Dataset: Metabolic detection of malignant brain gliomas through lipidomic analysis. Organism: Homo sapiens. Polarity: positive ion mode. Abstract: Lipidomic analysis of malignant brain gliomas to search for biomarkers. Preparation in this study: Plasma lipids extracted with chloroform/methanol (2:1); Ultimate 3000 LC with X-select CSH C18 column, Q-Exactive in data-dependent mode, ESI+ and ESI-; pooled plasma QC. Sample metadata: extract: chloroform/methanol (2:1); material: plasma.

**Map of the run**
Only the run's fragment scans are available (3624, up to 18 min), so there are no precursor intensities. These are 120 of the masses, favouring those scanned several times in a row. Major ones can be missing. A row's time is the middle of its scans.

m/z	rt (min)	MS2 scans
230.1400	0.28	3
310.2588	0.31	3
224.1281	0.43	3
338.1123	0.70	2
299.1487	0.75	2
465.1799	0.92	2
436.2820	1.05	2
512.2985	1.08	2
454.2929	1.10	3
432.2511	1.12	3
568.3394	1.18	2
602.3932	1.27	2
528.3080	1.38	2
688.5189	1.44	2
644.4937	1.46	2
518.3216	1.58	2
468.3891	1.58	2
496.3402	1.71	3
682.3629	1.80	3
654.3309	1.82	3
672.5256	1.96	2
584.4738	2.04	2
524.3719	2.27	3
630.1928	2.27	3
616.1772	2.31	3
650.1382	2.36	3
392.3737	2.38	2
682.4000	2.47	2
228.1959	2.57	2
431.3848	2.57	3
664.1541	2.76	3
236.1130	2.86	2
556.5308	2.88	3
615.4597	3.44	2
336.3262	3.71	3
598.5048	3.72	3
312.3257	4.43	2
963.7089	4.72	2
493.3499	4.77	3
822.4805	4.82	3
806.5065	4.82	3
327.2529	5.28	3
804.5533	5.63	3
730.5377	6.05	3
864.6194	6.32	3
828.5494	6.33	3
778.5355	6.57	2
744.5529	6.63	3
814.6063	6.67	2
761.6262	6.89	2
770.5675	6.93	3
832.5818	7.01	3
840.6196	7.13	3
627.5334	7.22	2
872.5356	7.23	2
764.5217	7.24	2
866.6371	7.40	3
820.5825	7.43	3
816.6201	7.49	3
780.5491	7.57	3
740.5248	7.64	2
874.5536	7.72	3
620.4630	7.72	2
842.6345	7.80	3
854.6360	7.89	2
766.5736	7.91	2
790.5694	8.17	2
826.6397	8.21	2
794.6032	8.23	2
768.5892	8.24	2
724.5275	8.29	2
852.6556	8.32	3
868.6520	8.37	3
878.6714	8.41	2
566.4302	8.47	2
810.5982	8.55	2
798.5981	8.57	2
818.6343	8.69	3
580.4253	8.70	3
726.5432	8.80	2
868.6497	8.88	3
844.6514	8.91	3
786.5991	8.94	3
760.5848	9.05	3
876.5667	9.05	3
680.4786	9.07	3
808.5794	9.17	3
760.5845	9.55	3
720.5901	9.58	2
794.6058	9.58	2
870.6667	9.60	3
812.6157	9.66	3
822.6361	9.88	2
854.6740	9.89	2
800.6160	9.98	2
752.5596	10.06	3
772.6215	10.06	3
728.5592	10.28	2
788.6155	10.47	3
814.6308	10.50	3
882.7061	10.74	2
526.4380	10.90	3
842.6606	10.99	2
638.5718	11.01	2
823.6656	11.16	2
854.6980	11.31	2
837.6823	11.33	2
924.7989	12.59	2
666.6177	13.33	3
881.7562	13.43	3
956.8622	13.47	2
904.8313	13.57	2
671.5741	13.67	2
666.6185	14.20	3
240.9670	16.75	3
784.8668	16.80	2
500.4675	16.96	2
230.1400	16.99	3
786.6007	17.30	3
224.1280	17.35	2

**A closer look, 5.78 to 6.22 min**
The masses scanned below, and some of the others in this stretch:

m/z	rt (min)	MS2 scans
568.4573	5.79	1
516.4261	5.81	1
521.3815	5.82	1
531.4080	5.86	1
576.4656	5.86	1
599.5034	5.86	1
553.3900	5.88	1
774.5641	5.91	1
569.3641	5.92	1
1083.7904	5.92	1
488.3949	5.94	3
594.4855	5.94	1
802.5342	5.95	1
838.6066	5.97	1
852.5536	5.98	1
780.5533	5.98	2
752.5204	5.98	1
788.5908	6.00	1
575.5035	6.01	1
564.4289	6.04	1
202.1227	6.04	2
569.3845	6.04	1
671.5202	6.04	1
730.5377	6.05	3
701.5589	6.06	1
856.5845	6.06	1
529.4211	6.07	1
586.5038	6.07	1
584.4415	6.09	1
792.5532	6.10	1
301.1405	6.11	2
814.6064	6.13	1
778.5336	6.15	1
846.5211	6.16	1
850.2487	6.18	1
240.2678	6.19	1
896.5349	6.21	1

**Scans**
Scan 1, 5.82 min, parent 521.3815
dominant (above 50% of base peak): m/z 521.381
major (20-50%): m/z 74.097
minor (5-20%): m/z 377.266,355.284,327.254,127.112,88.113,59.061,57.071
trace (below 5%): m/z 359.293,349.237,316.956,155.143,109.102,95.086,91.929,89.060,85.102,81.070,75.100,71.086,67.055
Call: The ion is C29H54NaO6+. Likely class: Glycerolipids.
Peak assignments:
- 57.071 = C4H9+
- 67.055 = C5H7+
- 71.086 = C5H11+
- 81.070 = C6H9+
- 85.102 = C6H13+
- 95.086 = C7H11+
- 109.102 = C8H13+
- 127.112 = C8H15O+
- 155.143 = C10H19O+
- 349.237 = C19H34NaO4+
- 377.266 = C21H38NaO4+
- 521.381 = C29H54NaO6+ precursor

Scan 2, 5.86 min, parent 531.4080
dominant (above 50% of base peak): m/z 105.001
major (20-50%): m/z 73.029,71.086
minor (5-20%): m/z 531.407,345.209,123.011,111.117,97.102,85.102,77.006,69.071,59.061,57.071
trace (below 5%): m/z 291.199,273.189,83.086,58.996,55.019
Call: [M+H]+ of C30H58O5S; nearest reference CCCCCCCCCCCCOC(=O)CCSCCC(=O)OCCCCCCC(O)CCCCC, or a close isomer. Chain isomers are possible.
Peak assignments:
- 71.086 = C5H11+
- 73.029 = C3H5O2+
- 77.006 = C2H5OS+
- 83.086 = C6H11+
- 85.102 = C6H13+
- 97.102 = C7H13+
- 105.001 = C3H5O2S+
- 111.117 = C8H15+
- 123.011 = C3H7O3S+
- 273.189 = C15H29O2S+
- 291.199 = C15H31O3S+
- 345.209 = C18H33O4S+
- 531.407 = C30H59O5S+ precursor

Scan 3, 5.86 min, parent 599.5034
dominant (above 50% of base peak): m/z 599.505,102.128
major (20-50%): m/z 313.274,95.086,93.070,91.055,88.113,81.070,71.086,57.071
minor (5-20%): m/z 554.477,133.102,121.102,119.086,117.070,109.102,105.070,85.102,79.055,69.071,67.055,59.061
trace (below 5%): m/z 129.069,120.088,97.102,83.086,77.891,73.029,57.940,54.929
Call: Tentative composition C39H67O4+.
Peak assignments:
- 57.071 = C4H9+
- 67.055 = C5H7+
- 69.071 = C5H9+
- 71.086 = C5H11+
- 73.029 = C3H5O2+
- 79.055 = C6H7+
- 81.070 = C6H9+
- 83.086 = C6H11+
- 85.102 = C6H13+
- 91.055 = C7H7+
- 93.070 = C7H9+
- 95.086 = C7H11+
- 97.102 = C7H13+
- 105.070 = C8H9+
- 109.102 = C8H13+
- 117.070 = C9H9+
- 119.086 = C9H11+
- 121.102 = C9H13+
- 133.102 = C10H13+
- 313.274 = C19H37O3+
- 599.505 = C39H67O4+ precursor

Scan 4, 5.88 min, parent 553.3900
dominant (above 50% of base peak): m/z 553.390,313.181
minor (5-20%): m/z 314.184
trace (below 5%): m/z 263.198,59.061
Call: Appears at about the same time as scan 2, and together they fit one molecule, C30H58O5S, as [M+H]+ there and [M+Na]+ here. The ion is then C30H58NaO5S+.
Structure candidates for C30H58O5S [M+Na]+, most likely first:
- Didodecyl 3,3'-sulphinylbispropionate, CCCCCCCCCCCCOC(=O)CC[S+]([O-])CCC(=O)OCCCCCCCCCCCC (37%)
- something else (63%)
Peak assignments:
- 263.198 = C15H28NaO2+
- 313.181 = C15H30NaO3S+
- 553.390 = C30H58NaO5S+ precursor

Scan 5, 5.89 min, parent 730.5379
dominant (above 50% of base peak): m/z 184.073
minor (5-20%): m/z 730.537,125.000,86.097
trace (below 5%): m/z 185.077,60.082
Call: Level 3: PC 32:2 | C40H76NO8P | [M+H]+. Only the total of carbons and double bonds is known.
Peak assignments:
- 86.097 = C5H12N+
- 125.000 = C2H6O4P+
- 184.073 = C5H15NO4P+
- 730.537 = C40H77NO8P+ precursor

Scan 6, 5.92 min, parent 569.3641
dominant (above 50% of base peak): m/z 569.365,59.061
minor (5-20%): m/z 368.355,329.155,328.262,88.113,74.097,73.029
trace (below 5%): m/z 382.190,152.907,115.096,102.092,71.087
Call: Appears at about the same time as scan 2, and the two masses fit one molecule, C30H58O5S, as [M+H]+ there and [M+K]+ here. The ion is then C30H58KO5S+.

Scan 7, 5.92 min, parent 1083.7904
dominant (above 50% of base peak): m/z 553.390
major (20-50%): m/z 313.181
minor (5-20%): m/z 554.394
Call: Appears at about the same time as scan 2, and the two masses fit one molecule, C30H58O5S, as [M+H]+ there and [2M+Na]+ here. The ion is then C60H116NaO10S2+.

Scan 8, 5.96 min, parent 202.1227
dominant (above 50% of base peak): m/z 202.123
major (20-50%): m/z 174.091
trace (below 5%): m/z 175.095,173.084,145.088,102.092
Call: Tentatively 6-ethoxy-2,4-dimethylquinoline, CCOc1ccc2nc(C)cc(C)c2c1 (C13H15NO, [M+H]+).
Structure candidates for C13H15NO [M+H]+, most likely first:
- 6-ethoxy-2,4-dimethylquinoline, CCOc1ccc2nc(C)cc(C)c2c1 (66%)
- something else (34%)
Peak assignments:
- 174.091 = C11H12NO+ (loss of C2H4)
- 202.123 = C13H16NO+ precursor

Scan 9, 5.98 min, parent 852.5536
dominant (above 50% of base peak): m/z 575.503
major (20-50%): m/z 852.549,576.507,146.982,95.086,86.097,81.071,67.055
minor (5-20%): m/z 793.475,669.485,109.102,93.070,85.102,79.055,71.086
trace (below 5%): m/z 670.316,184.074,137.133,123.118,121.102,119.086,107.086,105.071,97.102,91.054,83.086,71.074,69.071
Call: Tentative composition C43H83NO13P+. This scan alone may not settle the call.
Peak assignments:
- 67.055 = C5H7+
- 71.086 = C5H11+
- 79.055 = C6H7+
- 81.071 = C6H9+
- 83.086 = C6H11+
- 85.102 = C6H13+
- 93.070 = C7H9+
- 95.086 = C7H11+
- 97.102 = C7H13+
- 105.071 = C8H9+
- 107.086 = C8H11+
- 109.102 = C8H13+
- 184.074 = C5H15NO4P+
- 575.503 = C37H67O4+

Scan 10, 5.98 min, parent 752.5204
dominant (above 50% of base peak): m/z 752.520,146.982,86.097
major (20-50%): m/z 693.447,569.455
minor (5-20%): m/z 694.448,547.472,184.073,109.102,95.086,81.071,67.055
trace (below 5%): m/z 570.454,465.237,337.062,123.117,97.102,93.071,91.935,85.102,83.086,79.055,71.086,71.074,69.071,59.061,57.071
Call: Elutes with scan 5, and together they fit one molecule, C40H76NO8P, as [M+H]+ there and [M+Na]+ here. So this ion is probably C40H76NNaO8P+.
Peak assignments:
- 67.055 = C5H7+
- 81.071 = C6H9+
- 86.097 = C5H12N+
- 95.086 = C7H11+
- 109.102 = C8H13+
- 146.982 = C2H5NaO4P+
- 693.447 = C37H67NaO8P+ (loss of C3H9N)
- 752.520 = C40H76NNaO8P+ precursor

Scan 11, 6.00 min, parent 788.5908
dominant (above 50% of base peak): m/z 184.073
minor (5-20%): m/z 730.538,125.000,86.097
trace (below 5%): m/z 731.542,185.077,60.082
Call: Tentative composition C42H83N3O8P+.
Peak assignments:
- 86.097 = C5H12N+
- 125.000 = C2H6O4P+
- 730.538 = C40H77NO8P+ (loss of C2H6N2)

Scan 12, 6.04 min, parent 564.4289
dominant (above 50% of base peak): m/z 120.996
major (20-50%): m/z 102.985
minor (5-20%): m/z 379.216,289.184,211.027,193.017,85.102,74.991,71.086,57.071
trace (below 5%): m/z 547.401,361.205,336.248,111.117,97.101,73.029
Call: Tentatively Propanoic acid, 3,3'-sulfonylbis-, didodecyl ester, CCCCCCCCCCCCOC(=O)CCS(=O)(=O)CCC(=O)OCCCCCCCCCCCC or a related isomer (C30H58O6S, [M+NH4]+).
Peak assignments:
- 57.071 = C4H9+
- 71.086 = C5H11+
- 73.029 = C3H5O2+
- 74.991 = C2H3OS+
- 85.102 = C6H13+
- 102.985 = C3H3O2S+
- 120.996 = C3H5O3S+
- 289.184 = C15H29O3S+
- 379.216 = C18H35O6S+

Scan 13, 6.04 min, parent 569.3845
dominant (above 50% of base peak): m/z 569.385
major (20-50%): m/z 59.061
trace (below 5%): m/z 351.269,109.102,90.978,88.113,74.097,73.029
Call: Elutes with scan 12, and together they fit one molecule, C30H58O6S, as [M+NH4]+ there and [M+Na]+ here. That would make the ion C30H58NaO6S+.

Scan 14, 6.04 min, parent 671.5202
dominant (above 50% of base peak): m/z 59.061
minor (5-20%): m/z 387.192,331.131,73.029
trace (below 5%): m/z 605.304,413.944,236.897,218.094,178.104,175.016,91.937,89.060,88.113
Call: By mass alone: 73.029 C3H5O2+, 59.061 C2H7N2+. No formula scored well. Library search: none.

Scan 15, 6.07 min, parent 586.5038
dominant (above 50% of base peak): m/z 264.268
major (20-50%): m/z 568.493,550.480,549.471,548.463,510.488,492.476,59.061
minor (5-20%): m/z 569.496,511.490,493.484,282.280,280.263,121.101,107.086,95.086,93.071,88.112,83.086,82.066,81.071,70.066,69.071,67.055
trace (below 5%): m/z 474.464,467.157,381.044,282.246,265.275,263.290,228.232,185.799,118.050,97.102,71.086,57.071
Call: Likely formula C34H67NO6 ([M+H]+, ion C34H68NO6+).
Peak assignments:
- 57.071 = C4H9+
- 67.055 = C5H7+
- 69.071 = C5H9+
- 70.066 = C4H8N+
- 81.071 = C6H9+
- 82.066 = C5H8N+
- 83.086 = C6H11+
- 88.112 = C5H14N+
- 93.071 = C7H9+
- 95.086 = C7H11+
- 107.086 = C8H11+
- 121.101 = C9H13+
- 264.268 = C18H34N+
- 280.263 = C18H34NO+
- 282.280 = C18H36NO+
- 510.488 = C32H64NO3+ (loss of C2H4O3)
- 568.493 = C34H66NO5+ (loss of H2O)

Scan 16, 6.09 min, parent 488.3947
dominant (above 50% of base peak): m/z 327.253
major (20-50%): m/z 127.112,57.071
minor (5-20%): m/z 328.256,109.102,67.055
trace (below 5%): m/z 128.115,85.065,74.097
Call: Tentative composition C27H54NO6+.
Peak assignments:
- 57.071 = C4H9+
- 67.055 = C5H7+
- 109.102 = C8H13+
- 127.112 = C8H15O+
- 327.253 = C19H35O4+

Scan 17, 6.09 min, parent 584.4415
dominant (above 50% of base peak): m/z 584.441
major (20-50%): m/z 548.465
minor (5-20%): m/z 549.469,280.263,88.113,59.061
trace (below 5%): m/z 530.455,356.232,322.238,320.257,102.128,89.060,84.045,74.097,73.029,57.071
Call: By mass alone: 88.113 C5H14N+, 74.097 C4H12N+, 59.061 C2H7N2+. No formula scored well. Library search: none.

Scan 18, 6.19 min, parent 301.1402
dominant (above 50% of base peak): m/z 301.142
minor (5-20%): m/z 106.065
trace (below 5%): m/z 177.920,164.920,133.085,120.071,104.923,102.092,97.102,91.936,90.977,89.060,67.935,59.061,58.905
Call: By mass alone: 106.065 C7H8N+, 97.102 C7H13+, 89.060 C4H9O2+, 59.061 C2H7N2+. Commonly read as 89.060 (polyethylene glycol unit), though other structures fit. No formula scored well. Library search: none.

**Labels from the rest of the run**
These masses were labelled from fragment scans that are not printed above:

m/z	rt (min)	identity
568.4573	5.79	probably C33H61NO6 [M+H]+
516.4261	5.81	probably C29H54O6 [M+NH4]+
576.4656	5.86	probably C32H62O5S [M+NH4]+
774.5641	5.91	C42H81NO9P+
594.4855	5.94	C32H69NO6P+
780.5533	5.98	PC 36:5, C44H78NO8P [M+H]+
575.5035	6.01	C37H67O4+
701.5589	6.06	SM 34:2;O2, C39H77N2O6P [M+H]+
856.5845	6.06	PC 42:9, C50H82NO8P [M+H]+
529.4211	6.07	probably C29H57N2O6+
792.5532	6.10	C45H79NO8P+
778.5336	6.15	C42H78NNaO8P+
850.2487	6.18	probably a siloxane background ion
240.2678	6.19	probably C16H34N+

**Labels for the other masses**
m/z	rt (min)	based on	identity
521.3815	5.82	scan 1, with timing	probably [M+Na]+ of the molecule that gives 516.4261 (C29H54O6)
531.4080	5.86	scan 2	tentatively CCCCCCCCCCCCOC(=O)CCSCCC(=O)OCCCCCCC(O)CCCCC or an isomer, C30H58O5S [M+H]+, usually a lab contaminant
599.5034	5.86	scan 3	tentatively C39H67O4+
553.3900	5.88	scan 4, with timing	probably [M+Na]+ of the molecule that gives 531.4080 (tentatively CCCCCCCCCCCCOC(=O)CCSCCC(=O)OCCCCCCC(O)CCCCC or an isomer), usually a lab contaminant
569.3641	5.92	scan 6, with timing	probably [M+K]+ of the molecule that gives 531.4080 (tentatively CCCCCCCCCCCCOC(=O)CCSCCC(=O)OCCCCCCC(O)CCCCC or an isomer), usually a lab contaminant
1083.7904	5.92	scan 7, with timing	probably [2M+Na]+ of the molecule that gives 531.4080 (tentatively CCCCCCCCCCCCOC(=O)CCSCCC(=O)OCCCCCCC(O)CCCCC or an isomer), usually a lab contaminant
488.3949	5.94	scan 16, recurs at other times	tentatively C27H54NO6+ (perhaps background, or a peak's tail)
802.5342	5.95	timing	probably [M+Na]+ of the molecule that gives 780.5533 (PC 36:5)
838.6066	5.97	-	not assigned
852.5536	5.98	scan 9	tentatively C43H83NO13P+
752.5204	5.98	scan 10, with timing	probably [M+Na]+ of the molecule that gives 730.5377 (PC 32:2)
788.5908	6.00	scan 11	tentatively C42H83N3O8P+
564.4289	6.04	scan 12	tentatively Propanoic acid, 3,3'-sulfonylbis-, didodecyl ester or an isomer, C30H58O6S [M+NH4]+, usually a lab contaminant
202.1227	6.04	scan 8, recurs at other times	tentatively 6-ethoxy-2,4-dimethylquinoline, C13H15NO [M+H]+ (perhaps background, or a peak's tail)
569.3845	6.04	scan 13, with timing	probably [M+Na]+ of the molecule that gives 564.4289 (C30H58O6S), usually a lab contaminant
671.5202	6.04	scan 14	not assigned
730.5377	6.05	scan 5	PC 32:2, C40H76NO8P [M+H]+
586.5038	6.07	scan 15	probably C34H67NO6 [M+H]+
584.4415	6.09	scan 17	not assigned
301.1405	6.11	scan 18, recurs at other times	not assigned (perhaps background, or a peak's tail)
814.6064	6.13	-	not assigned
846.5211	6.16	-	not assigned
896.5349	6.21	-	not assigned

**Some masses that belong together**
- At 5.81 min, 2 masses probably come from one molecule, C29H54O6: 516.4261 [M+NH4]+ and 521.3815 [M+Na]+.
- At 5.86 min, 4 masses probably come from one molecule, tentatively CCCCCCCCCCCCOC(=O)CCSCCC(=O)OCCCCCCC(O)CCCCC or an isomer (C30H58O5S), usually a lab contaminant: 531.4080 [M+H]+, 553.3900 [M+Na]+, 569.3641 [M+K]+ and 1083.7904 [2M+Na]+.
- At 5.98 min, 2 masses probably come from one molecule, PC 36:5 (C44H78NO8P): 780.5533 [M+H]+ and 802.5342 [M+Na]+.
- At 6.04 min, 2 masses probably come from one molecule, tentatively Propanoic acid, 3,3'-sulfonylbis-, didodecyl ester or an isomer (C30H58O6S), usually a lab contaminant: 564.4289 [M+NH4]+ and 569.3845 [M+Na]+.
- At 6.05 min, 2 masses probably come from one molecule, PC 32:2 (C40H76NO8P): 730.5377 [M+H]+ and 752.5204 [M+Na]+.